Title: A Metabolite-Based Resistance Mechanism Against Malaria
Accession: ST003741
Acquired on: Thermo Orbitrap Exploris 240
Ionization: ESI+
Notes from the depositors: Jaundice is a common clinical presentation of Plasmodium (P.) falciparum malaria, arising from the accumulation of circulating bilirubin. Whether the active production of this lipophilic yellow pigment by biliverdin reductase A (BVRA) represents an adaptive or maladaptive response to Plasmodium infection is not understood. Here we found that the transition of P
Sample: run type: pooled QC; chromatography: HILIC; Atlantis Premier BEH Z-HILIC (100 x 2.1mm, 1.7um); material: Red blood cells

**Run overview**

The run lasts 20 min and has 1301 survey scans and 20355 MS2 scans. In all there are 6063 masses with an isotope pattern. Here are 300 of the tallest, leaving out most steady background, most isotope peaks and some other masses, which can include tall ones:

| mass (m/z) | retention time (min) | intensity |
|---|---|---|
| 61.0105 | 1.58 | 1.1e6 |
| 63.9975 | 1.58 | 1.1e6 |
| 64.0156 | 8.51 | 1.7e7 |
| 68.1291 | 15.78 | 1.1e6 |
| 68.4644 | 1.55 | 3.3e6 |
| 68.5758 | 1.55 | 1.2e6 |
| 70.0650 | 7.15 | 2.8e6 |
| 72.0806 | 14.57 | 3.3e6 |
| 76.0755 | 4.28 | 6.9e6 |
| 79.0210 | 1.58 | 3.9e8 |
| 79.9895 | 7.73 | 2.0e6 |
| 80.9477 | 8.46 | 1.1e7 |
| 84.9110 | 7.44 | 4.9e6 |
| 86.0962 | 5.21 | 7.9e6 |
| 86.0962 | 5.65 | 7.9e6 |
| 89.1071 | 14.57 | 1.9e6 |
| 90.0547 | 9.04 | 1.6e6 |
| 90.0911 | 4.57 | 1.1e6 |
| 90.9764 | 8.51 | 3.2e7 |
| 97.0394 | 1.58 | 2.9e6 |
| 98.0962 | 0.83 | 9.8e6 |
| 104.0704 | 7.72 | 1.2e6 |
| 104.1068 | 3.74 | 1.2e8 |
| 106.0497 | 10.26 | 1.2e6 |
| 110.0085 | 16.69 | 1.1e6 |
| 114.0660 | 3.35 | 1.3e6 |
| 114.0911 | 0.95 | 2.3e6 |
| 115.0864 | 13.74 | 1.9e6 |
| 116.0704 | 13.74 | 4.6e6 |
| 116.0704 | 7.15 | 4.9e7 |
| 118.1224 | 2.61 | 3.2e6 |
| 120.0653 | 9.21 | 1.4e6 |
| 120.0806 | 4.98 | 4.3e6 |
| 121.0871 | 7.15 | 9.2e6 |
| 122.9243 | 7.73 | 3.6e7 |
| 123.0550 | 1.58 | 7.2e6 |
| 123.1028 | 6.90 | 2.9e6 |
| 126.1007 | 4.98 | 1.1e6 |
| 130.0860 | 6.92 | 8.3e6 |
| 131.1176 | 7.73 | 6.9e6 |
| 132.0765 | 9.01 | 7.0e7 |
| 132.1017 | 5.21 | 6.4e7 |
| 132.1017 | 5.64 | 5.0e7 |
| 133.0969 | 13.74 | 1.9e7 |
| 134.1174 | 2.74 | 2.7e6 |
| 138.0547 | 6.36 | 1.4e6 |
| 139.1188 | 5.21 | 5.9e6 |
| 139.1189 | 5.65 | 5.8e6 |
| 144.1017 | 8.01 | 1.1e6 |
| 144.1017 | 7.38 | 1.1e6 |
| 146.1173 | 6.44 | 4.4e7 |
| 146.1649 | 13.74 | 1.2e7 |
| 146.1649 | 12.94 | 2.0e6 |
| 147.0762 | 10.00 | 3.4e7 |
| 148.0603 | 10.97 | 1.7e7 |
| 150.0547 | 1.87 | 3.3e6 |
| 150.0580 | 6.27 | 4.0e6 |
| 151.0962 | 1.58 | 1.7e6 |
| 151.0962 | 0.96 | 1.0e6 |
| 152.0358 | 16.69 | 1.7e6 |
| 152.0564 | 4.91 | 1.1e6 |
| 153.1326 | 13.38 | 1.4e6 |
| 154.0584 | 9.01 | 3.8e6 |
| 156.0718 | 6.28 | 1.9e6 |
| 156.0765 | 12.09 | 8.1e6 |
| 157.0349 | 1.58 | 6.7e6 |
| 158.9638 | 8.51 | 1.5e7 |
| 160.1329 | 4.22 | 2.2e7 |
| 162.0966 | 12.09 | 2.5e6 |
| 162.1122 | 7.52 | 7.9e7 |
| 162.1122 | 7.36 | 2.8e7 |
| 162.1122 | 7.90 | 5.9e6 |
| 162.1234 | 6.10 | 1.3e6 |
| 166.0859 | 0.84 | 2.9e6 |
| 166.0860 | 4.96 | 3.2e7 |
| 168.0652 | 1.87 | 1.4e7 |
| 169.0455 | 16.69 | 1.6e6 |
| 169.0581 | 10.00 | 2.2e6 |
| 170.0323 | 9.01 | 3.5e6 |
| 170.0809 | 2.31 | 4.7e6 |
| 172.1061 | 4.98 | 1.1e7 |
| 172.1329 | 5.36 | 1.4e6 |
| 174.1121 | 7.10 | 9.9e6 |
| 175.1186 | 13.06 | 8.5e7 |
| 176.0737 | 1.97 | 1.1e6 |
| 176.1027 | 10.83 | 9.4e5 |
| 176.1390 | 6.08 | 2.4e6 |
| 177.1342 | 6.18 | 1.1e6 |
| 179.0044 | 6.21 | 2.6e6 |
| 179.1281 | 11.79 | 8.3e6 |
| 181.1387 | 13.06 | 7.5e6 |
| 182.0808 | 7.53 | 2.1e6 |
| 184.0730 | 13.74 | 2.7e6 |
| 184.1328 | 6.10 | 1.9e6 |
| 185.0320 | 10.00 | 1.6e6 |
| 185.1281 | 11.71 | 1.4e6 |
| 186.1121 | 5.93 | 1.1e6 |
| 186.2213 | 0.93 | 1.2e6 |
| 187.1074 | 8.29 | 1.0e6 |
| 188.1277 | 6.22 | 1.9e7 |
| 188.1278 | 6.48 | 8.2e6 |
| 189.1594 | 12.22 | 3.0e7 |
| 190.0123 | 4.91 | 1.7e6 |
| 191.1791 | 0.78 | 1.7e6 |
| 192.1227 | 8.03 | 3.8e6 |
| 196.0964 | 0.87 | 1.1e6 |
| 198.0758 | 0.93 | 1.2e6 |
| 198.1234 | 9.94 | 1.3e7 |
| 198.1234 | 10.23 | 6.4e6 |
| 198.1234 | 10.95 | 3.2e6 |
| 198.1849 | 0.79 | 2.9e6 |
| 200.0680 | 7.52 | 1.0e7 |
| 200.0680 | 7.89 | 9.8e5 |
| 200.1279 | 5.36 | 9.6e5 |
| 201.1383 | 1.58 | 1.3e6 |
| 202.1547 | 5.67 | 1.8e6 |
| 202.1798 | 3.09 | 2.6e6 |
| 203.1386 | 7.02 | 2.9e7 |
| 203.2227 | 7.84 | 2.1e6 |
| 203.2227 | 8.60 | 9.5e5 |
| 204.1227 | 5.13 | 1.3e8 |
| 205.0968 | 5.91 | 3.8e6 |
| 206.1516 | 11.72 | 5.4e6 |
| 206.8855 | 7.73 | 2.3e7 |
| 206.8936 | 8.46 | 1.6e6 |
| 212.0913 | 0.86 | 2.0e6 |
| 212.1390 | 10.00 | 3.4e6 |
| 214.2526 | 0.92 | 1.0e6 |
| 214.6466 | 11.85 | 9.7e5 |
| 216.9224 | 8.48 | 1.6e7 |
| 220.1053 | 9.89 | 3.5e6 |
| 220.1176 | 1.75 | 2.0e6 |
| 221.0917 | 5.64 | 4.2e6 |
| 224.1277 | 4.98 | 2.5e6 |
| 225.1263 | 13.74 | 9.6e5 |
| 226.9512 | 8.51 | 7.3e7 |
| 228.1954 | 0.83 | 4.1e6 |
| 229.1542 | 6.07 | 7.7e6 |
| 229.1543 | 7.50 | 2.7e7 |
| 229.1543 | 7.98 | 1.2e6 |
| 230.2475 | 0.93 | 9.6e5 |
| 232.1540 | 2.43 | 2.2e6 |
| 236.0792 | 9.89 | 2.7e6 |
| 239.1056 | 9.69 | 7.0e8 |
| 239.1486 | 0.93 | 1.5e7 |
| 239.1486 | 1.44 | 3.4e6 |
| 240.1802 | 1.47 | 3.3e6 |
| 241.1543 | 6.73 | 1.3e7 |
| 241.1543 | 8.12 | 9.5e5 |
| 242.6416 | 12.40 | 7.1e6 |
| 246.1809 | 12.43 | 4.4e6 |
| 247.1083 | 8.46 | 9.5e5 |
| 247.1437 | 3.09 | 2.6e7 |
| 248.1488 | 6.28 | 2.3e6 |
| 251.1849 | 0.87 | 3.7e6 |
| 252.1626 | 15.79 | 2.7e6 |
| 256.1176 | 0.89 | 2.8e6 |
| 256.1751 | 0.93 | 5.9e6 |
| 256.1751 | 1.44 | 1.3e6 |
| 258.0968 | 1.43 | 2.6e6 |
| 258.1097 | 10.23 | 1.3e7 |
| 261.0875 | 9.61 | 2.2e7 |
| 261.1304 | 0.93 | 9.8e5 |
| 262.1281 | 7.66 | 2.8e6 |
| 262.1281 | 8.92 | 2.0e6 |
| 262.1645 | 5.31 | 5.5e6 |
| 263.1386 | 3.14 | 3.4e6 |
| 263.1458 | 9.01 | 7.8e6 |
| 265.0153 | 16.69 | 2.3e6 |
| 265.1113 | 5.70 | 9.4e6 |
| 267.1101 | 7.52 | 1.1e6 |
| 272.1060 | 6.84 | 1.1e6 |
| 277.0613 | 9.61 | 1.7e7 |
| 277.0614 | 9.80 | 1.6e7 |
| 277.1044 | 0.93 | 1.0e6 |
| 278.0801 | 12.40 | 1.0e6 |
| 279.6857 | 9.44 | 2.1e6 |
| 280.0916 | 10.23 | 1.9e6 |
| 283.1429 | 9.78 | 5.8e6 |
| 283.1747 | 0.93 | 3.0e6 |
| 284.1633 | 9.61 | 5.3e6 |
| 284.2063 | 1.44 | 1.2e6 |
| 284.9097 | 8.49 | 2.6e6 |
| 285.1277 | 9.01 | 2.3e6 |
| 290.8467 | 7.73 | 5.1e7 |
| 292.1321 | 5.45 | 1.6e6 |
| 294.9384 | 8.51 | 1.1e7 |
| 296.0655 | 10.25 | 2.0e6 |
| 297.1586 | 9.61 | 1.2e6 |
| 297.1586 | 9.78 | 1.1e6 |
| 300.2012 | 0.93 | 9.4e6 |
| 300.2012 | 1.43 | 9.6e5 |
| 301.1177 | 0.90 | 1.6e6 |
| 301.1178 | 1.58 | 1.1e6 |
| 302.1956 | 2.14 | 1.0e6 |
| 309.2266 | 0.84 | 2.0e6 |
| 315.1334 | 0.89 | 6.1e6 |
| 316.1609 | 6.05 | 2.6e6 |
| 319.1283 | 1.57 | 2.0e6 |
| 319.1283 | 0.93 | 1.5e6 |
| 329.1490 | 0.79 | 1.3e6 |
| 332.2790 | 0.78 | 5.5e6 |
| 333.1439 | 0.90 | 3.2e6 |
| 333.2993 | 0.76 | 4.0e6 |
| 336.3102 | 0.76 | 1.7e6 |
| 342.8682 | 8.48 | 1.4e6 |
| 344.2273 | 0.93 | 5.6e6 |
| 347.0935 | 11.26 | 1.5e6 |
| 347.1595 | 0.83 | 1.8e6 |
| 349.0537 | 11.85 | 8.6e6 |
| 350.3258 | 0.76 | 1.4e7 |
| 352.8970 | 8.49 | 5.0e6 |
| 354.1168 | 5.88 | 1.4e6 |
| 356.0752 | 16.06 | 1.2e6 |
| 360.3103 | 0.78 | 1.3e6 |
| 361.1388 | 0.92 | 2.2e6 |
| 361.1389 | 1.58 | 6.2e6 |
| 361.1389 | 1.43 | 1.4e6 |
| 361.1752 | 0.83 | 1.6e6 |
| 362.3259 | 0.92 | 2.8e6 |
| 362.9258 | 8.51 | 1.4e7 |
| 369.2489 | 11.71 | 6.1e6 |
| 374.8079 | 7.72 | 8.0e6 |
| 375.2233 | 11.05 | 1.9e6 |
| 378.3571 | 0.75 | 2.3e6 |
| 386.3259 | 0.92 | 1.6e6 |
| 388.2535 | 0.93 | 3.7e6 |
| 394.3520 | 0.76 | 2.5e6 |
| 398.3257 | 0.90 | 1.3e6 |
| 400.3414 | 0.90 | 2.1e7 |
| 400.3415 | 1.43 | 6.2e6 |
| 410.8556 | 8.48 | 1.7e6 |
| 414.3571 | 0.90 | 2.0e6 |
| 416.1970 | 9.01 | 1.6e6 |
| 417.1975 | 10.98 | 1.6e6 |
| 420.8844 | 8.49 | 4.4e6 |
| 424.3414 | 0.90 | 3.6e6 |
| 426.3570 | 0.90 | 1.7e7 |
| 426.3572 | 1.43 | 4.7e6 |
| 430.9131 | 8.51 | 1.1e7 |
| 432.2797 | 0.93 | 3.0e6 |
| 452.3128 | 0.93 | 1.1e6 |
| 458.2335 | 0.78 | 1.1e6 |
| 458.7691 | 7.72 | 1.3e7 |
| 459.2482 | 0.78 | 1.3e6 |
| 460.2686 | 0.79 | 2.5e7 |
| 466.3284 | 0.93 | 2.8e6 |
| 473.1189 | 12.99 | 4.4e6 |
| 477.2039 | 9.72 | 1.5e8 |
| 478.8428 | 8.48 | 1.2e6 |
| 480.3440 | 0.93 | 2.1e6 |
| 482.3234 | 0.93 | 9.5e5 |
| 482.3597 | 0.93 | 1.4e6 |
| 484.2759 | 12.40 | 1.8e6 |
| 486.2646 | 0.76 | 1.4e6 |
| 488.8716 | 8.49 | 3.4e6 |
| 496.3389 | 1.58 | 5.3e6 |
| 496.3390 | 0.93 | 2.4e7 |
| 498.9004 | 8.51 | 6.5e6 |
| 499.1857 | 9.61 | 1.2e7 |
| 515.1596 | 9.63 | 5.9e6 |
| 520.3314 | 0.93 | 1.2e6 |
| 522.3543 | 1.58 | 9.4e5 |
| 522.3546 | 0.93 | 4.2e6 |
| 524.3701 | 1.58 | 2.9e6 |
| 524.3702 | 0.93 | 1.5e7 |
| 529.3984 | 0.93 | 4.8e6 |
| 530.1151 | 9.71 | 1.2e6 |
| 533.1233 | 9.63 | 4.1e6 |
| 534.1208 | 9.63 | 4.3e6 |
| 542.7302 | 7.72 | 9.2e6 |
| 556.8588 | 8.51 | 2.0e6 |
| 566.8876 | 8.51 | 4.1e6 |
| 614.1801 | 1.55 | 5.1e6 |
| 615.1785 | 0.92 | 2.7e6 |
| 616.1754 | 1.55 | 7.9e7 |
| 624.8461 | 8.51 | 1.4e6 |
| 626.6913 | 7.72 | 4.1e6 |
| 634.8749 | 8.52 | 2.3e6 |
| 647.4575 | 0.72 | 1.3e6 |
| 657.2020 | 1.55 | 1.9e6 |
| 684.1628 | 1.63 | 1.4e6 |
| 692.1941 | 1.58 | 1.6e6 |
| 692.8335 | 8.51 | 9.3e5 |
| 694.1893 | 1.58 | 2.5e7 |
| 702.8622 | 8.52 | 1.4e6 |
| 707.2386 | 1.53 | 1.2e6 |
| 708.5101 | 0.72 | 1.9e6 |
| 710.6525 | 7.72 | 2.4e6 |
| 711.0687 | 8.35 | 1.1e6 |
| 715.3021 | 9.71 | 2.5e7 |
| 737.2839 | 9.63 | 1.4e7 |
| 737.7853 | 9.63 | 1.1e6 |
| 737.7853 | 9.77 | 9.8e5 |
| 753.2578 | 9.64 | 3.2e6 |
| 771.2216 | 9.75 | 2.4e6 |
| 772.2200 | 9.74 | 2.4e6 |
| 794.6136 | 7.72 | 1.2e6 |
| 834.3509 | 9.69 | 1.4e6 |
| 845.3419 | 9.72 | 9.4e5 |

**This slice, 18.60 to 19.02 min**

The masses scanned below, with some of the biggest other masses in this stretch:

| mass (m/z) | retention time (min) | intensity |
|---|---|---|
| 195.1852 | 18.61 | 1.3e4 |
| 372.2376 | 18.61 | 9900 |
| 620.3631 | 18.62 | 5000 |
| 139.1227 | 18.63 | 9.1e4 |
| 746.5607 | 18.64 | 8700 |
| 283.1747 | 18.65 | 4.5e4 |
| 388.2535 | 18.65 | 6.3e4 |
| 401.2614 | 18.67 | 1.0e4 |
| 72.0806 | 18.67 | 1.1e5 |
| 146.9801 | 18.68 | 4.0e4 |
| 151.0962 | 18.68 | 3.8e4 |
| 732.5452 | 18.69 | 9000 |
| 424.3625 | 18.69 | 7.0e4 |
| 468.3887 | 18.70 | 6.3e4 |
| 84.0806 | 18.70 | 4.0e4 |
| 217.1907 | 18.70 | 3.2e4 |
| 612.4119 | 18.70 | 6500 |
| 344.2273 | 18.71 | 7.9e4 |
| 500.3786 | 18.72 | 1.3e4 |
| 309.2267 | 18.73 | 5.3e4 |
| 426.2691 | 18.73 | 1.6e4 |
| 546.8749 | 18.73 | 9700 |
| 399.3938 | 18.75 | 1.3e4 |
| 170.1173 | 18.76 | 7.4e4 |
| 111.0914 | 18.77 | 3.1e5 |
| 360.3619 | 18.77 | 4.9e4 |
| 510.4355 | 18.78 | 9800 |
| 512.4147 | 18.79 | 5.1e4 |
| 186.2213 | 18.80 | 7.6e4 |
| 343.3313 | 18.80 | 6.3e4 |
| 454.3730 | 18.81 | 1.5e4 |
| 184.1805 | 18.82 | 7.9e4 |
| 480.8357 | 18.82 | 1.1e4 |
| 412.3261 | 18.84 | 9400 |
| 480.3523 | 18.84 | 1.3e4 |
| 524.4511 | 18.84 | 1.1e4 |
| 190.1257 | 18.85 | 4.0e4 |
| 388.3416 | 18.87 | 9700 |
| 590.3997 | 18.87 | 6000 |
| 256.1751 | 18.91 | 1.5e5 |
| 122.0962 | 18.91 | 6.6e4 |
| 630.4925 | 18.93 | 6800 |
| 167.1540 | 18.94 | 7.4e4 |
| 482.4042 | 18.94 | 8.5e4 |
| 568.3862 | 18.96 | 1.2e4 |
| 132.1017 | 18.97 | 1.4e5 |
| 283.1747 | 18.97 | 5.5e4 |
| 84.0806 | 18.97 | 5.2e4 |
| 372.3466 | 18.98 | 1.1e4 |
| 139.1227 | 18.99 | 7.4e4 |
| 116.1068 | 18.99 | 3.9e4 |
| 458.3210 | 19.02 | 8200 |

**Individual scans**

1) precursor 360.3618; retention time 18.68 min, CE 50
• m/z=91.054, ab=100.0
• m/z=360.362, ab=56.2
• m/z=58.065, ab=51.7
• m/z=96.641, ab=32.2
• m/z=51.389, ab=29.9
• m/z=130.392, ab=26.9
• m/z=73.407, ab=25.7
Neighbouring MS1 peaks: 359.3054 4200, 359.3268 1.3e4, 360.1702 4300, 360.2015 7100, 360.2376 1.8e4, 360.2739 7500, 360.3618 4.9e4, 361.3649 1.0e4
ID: [M]+ of C25H46N; a weak lead is Cetalkonium, CCCCCCCCCCCCCCCC[N+](C)(C)Cc1ccccc1 or something close to it. A better scan would help confirm this. Confidence 0.57.
Peak formulas, by exact mass: 360.362 precursor; 91.054 C7H7+; 58.065 C3H8N+

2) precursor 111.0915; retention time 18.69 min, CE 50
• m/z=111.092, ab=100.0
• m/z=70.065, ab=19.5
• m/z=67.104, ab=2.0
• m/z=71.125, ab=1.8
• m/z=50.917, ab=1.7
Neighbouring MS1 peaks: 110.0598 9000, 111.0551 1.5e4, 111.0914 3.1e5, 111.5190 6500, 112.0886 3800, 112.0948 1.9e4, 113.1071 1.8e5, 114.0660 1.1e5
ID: The ion is C6H11N2+. A better scan would help confirm this. Confidence 0.97.
Peak formulas, by exact mass: 111.092 precursor; 70.065 C4H8N+ (C2H3N lost)

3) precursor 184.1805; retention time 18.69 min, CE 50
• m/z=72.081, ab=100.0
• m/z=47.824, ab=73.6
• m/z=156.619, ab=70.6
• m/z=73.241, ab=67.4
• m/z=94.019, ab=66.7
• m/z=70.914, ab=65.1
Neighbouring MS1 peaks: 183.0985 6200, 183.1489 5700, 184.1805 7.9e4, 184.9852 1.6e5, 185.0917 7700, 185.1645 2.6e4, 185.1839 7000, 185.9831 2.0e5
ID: C10H22N3+; most likely C10H21N3 as [M+H]+. No structure assigned. Much of the strong signal is not assigned to this ion.

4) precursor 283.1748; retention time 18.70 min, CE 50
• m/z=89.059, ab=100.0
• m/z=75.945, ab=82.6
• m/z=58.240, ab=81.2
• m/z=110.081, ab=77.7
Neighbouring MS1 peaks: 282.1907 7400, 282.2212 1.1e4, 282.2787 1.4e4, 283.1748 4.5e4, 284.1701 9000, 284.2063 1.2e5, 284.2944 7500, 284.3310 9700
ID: Best ion formula, uncertain: C12H27O7+. Much of the strong signal is not assigned to this ion.

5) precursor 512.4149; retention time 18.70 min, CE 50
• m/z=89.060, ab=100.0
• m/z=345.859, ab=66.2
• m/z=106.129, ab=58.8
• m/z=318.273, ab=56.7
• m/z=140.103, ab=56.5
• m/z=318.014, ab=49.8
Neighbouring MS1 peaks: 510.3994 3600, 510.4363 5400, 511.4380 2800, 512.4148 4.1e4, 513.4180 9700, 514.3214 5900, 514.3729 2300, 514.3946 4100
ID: The ion is C26H58NO8+. A better scan would help confirm this. Much of the strong signal is not assigned to this ion.

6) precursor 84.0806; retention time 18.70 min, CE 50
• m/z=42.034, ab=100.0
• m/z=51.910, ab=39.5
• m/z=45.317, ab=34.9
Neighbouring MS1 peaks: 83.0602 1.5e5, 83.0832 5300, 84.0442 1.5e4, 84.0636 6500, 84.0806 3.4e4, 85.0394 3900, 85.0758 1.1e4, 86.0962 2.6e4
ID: The ion is C5H10N+. Possibly formed in the source. Confidence 1.00.
Peak formulas, by exact mass: 42.034 C2H4N+ (C3H6 lost)

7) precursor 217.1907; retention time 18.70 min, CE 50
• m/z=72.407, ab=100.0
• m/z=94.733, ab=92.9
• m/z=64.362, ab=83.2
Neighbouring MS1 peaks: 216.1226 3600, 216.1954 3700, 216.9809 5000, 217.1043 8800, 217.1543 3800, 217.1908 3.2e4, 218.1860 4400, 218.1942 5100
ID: The ion is C11H25N2O2+. This ion alone may not settle the call. Much of the strong signal is not assigned to this ion.

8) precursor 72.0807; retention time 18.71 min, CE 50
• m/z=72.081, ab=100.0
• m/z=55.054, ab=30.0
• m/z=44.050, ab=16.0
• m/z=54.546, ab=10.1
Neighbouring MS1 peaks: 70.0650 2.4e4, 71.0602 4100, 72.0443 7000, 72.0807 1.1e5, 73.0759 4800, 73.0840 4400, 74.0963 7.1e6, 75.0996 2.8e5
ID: C4H10N+; most likely C4H9N as [M+H]+. No structure assigned. Confidence 0.88.
Peak formulas, by exact mass: 72.081 precursor; 55.054 C4H7+ (NH3 lost); 44.050 C2H6N+ (C2H4 lost)
Ranked candidates for C4H9N [M+H]+: 18% Pyrrolidine, C1CCNC1; 3% butan-1-imine, CCCC=N; 79% something else

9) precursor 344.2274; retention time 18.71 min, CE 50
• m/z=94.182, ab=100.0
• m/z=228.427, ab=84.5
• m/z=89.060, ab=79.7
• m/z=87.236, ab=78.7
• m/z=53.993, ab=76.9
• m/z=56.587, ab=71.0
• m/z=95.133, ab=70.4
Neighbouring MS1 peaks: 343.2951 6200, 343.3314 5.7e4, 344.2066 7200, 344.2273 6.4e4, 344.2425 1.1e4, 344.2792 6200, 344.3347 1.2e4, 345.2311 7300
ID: Best ion formula, uncertain: C14H34NO8+. Much of the strong signal is not assigned to this ion.

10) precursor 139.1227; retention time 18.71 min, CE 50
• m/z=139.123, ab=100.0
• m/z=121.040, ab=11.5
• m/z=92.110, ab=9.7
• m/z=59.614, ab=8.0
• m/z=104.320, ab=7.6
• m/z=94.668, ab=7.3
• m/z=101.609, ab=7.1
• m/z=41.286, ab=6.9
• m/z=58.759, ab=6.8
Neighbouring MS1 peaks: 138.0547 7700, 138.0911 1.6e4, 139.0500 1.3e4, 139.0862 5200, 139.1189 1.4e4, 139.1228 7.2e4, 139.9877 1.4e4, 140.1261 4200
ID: The ion is C8H15N2+. A better scan would help confirm this.

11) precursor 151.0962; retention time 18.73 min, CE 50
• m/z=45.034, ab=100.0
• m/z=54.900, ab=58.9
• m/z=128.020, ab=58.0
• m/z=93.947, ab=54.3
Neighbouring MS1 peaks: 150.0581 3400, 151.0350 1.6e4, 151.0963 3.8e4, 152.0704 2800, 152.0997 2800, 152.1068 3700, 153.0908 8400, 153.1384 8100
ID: C6H15O4+; most likely C6H14O4 as [M+H]+. No structure assigned. Much of the strong signal is not assigned to this ion.

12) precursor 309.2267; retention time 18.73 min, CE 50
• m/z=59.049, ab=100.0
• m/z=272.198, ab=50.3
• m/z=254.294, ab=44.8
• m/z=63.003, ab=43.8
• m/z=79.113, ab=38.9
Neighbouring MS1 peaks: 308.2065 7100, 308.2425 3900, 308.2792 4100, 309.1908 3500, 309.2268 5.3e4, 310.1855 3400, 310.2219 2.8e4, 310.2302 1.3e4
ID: The ion is C15H33O6+. A better scan would help confirm this. Confidence 0.94.
Peak formulas, by exact mass: 59.049 C3H7O+
Ranked candidates for C15H32O6 [M+H]+: 34% PPG (5), CC(O)COC(C)COC(C)COC(C)COC(C)CO; 66% something else

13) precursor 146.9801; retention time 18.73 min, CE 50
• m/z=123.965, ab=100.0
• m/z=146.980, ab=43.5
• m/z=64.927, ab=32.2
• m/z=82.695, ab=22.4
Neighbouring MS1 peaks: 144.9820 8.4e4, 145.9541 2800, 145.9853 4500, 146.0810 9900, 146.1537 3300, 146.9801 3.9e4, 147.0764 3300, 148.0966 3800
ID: Reads as inorganic or metal-containing ion. A better scan would help confirm this. Confidence 0.78.

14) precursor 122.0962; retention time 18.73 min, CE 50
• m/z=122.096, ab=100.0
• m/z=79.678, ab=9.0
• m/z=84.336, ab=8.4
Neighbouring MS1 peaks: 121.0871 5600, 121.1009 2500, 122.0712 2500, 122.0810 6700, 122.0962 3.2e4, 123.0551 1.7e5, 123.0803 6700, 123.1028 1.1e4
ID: Best ion formula, uncertain: C8H12N+. This ion alone may not settle the call.

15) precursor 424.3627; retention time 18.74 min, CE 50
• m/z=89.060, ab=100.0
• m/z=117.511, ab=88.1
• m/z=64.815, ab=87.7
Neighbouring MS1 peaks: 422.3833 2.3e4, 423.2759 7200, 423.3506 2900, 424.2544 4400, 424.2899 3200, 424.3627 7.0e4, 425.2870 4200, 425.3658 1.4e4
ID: Best ion formula, uncertain: C22H50NO6+. A better scan would help confirm this. Much of the strong signal is not assigned to this ion.

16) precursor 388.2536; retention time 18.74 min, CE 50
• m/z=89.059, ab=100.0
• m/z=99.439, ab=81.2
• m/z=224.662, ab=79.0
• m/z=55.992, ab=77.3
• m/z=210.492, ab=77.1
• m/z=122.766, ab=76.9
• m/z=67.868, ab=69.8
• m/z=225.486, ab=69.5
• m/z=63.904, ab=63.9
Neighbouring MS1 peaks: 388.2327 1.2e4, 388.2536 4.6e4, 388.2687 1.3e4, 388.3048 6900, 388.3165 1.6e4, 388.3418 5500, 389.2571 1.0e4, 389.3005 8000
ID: Best ion formula, uncertain: C16H38NO9+. A better scan would help confirm this. Much of the strong signal is not assigned to this ion. The spectrum may be mixed.

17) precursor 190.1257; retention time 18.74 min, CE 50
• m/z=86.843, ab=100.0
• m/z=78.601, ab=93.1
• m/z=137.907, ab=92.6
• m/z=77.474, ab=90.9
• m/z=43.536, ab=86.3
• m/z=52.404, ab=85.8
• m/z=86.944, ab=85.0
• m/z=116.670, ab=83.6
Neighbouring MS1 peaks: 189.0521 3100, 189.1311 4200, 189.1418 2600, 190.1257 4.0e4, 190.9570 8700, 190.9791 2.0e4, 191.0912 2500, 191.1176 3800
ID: Best ion formula, uncertain: C9H20NOS+. A better scan would help confirm this. Much of the strong signal is not assigned to this ion.

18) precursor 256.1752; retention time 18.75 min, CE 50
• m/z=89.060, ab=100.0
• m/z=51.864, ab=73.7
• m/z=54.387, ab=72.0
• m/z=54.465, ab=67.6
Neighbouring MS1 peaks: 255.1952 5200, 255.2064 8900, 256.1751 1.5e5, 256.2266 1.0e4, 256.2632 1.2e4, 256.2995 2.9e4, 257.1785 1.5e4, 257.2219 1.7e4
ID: The ion is C10H26NO6+. This ion alone may not settle the call. Much of the strong signal is not assigned to this ion.

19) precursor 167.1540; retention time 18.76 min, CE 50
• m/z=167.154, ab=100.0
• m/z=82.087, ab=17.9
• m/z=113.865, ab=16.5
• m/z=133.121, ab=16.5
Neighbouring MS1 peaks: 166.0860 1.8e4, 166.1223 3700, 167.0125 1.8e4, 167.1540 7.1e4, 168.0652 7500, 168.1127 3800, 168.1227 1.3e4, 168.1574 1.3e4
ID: Best ion formula, uncertain: C10H19N2+.

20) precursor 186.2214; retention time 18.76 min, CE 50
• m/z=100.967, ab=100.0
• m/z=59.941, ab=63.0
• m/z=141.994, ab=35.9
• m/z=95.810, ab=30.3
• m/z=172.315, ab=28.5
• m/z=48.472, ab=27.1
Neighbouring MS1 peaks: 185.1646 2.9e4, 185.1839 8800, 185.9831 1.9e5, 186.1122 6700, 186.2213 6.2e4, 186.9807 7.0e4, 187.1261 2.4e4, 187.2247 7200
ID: Best ion formula, uncertain: C12H28N+. Much of the strong signal is not assigned to this ion. The spectrum may be mixed.

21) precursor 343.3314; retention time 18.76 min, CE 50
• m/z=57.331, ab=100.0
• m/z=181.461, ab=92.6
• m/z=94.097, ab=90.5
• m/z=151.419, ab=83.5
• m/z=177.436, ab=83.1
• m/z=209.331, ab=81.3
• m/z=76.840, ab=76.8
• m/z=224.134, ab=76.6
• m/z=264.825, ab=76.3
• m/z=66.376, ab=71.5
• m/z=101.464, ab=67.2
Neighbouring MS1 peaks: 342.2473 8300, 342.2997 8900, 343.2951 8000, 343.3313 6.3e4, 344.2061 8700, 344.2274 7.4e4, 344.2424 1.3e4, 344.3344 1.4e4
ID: Best ion formula, uncertain: C20H43N2O2+. Much of the strong signal is not assigned to this ion.

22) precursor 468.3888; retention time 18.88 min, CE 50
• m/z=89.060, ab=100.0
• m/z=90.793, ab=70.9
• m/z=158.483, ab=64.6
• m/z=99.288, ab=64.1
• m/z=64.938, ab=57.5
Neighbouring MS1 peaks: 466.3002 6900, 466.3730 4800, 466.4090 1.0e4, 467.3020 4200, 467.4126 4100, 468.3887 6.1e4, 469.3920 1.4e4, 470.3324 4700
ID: Best ion formula, uncertain: C24H54NO7+. A better scan would help confirm this. Much of the strong signal is not assigned to this ion.

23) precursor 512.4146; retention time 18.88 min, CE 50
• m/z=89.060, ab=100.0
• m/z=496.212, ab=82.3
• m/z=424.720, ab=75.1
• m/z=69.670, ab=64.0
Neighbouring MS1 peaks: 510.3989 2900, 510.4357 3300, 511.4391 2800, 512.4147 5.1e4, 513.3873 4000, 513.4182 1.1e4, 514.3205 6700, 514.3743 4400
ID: Best ion formula, uncertain: C26H58NO8+. Much of the strong signal is not assigned to this ion.

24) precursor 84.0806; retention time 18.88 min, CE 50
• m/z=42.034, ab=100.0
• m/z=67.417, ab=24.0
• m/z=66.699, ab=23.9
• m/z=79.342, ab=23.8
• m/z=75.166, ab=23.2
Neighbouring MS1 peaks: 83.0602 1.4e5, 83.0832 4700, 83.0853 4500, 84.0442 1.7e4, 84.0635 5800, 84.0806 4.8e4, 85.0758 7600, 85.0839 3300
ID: The ion is C5H10N+. A better scan would help confirm this. Confidence 0.97.
Peak formulas, by exact mass: 42.034 C2H4N+ (C3H6 lost)

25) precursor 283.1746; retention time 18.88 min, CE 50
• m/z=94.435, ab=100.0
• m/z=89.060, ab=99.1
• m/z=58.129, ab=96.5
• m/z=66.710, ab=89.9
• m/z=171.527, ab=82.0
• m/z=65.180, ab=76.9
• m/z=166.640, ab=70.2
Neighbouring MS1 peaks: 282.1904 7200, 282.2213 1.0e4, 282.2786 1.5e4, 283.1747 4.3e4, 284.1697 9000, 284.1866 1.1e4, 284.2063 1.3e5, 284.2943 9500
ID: The ion is C12H27O7+. A better scan would help confirm this. Much of the strong signal is not assigned to this ion.

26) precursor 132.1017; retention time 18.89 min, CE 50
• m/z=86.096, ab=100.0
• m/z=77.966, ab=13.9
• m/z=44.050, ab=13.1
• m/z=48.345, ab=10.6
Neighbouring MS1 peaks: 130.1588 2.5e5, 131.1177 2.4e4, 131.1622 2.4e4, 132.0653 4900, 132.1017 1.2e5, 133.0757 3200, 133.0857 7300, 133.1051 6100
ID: C6H14NO2+; most likely C6H13NO2 as [M+H]+. No structure assigned. Confidence 0.85.
Peak formulas, by exact mass: 86.096 C5H12N+ (CH2O2 lost); 44.050 C2H6N+ (C4H8O2 lost)

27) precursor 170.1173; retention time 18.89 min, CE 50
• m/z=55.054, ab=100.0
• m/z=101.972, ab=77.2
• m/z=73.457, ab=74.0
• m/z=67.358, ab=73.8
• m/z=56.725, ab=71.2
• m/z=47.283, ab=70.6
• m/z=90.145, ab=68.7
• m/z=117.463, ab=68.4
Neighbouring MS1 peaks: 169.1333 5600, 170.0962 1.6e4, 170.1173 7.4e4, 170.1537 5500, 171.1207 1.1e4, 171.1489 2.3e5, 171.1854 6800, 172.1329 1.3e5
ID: The ion is C9H16NO2+. A better scan would help confirm this. Much of the strong signal is not assigned to this ion.

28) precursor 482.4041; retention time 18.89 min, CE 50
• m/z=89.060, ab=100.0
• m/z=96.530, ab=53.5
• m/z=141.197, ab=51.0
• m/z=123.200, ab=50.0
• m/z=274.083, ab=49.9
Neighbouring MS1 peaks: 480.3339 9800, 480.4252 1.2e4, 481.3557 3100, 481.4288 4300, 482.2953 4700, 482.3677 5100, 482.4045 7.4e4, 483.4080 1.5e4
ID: Best ion formula, uncertain: C25H56NO7+. A better scan would help confirm this. Much of the strong signal is not assigned to this ion.

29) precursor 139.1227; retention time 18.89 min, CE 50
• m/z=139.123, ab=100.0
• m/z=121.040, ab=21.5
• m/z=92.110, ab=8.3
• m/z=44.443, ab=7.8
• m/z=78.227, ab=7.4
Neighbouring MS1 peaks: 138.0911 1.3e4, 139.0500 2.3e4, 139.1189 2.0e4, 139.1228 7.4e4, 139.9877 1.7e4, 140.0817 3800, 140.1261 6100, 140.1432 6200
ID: The ion is C8H15N2+. A better scan would help confirm this.

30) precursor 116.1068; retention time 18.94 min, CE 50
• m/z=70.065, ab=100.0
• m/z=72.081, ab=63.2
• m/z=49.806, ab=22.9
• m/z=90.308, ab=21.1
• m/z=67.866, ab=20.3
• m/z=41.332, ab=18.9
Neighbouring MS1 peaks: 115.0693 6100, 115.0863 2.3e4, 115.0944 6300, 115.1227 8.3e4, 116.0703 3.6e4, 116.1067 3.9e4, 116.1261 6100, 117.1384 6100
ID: The ion is C6H14NO+. Confidence 1.00. The spectrum may be mixed.
Peak formulas, by exact mass: 72.081 C4H10N+ (C2H4O lost); 70.065 C4H8N+ (C2H6O lost)

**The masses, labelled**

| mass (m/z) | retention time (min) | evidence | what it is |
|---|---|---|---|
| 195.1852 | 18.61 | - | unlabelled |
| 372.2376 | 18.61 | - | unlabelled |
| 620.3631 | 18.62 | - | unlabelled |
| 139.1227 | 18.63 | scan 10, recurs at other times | probably C8H15N2+ (perhaps background, or a peak's tail) |
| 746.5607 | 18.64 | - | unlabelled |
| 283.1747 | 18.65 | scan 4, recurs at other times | tentatively C12H27O7+ (the spectrum may be mixed) (perhaps background, or a peak's tail) |
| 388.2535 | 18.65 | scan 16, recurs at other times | tentatively C16H38NO9+ (the spectrum may be mixed) (perhaps background, or a peak's tail) |
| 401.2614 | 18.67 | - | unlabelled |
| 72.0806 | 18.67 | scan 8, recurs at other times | probably C4H9N [M+H]+ (perhaps background, or a peak's tail) |
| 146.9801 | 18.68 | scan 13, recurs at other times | probably an inorganic or metal-containing ion (perhaps background, or a peak's tail) |
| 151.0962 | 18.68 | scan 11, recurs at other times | probably C6H14O4 [M+H]+ (the spectrum may be mixed) (perhaps background, or a peak's tail) |
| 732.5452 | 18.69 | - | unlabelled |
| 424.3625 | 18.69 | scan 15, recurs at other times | tentatively C22H50NO6+ (the spectrum may be mixed) (perhaps background, or a peak's tail) |
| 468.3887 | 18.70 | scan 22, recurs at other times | tentatively C24H54NO7+ (the spectrum may be mixed) (perhaps background, or a peak's tail) |
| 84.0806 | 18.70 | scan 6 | C5H10N+ |
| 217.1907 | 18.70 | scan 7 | probably C11H25N2O2+ (the spectrum may be mixed) |
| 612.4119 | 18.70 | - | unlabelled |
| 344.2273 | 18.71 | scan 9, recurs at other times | tentatively C14H34NO8+ (the spectrum may be mixed) (perhaps background, or a peak's tail) |
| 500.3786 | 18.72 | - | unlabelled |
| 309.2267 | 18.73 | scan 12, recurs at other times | probably C15H33O6+ (perhaps background, or a peak's tail) |
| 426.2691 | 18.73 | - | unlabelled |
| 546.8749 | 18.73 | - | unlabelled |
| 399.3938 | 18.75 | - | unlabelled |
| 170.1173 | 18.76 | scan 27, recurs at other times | probably C9H16NO2+ (the spectrum may be mixed) (perhaps background, or a peak's tail) |
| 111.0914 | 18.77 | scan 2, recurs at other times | probably C6H11N2+ (perhaps background, or a peak's tail) |
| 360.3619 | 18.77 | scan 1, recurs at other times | tentatively Cetalkonium or an isomer, C25H46N [M]+, usually a lab contaminant (perhaps background, or a peak's tail) |
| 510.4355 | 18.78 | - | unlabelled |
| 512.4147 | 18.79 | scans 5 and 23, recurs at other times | probably C26H58NO8+ (the spectrum may be mixed) (perhaps background, or a peak's tail) |
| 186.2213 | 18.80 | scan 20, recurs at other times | tentatively C12H28N+ (the spectrum may be mixed) (perhaps background, or a peak's tail) |
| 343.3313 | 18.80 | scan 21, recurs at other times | tentatively C20H43N2O2+ (the spectrum may be mixed) (perhaps background, or a peak's tail) |
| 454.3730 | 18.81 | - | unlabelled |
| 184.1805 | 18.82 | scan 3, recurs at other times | probably C10H21N3 [M+H]+ (the spectrum may be mixed) (perhaps background, or a peak's tail) |
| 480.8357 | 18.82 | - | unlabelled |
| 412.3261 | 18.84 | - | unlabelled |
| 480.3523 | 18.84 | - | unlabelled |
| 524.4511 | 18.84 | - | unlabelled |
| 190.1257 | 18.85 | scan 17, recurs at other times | tentatively C9H20NOS+ (the spectrum may be mixed) (perhaps background, or a peak's tail) |
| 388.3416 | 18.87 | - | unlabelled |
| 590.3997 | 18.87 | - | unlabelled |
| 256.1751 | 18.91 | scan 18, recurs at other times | probably C10H26NO6+ (the spectrum may be mixed) (perhaps background, or a peak's tail) |
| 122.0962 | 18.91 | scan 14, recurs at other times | tentatively C8H12N+ (perhaps background, or a peak's tail) |
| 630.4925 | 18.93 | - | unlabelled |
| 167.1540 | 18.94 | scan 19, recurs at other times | tentatively C10H19N2+ (perhaps background, or a peak's tail) |
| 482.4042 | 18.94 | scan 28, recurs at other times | tentatively C25H56NO7+ (the spectrum may be mixed) (perhaps background, or a peak's tail) |
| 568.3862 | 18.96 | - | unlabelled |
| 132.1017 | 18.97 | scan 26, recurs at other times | probably C6H13NO2 [M+H]+ (perhaps background, or a peak's tail) |
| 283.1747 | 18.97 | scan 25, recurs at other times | probably C12H27O7+ (the spectrum may be mixed) (perhaps background, or a peak's tail) |
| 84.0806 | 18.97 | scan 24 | probably C5H10N+ |
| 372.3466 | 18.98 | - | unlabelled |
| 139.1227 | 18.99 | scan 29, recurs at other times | probably C8H15N2+ (perhaps background, or a peak's tail) |
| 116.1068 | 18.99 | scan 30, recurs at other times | C6H14NO+ (the spectrum may be mixed) (perhaps background, or a peak's tail) |
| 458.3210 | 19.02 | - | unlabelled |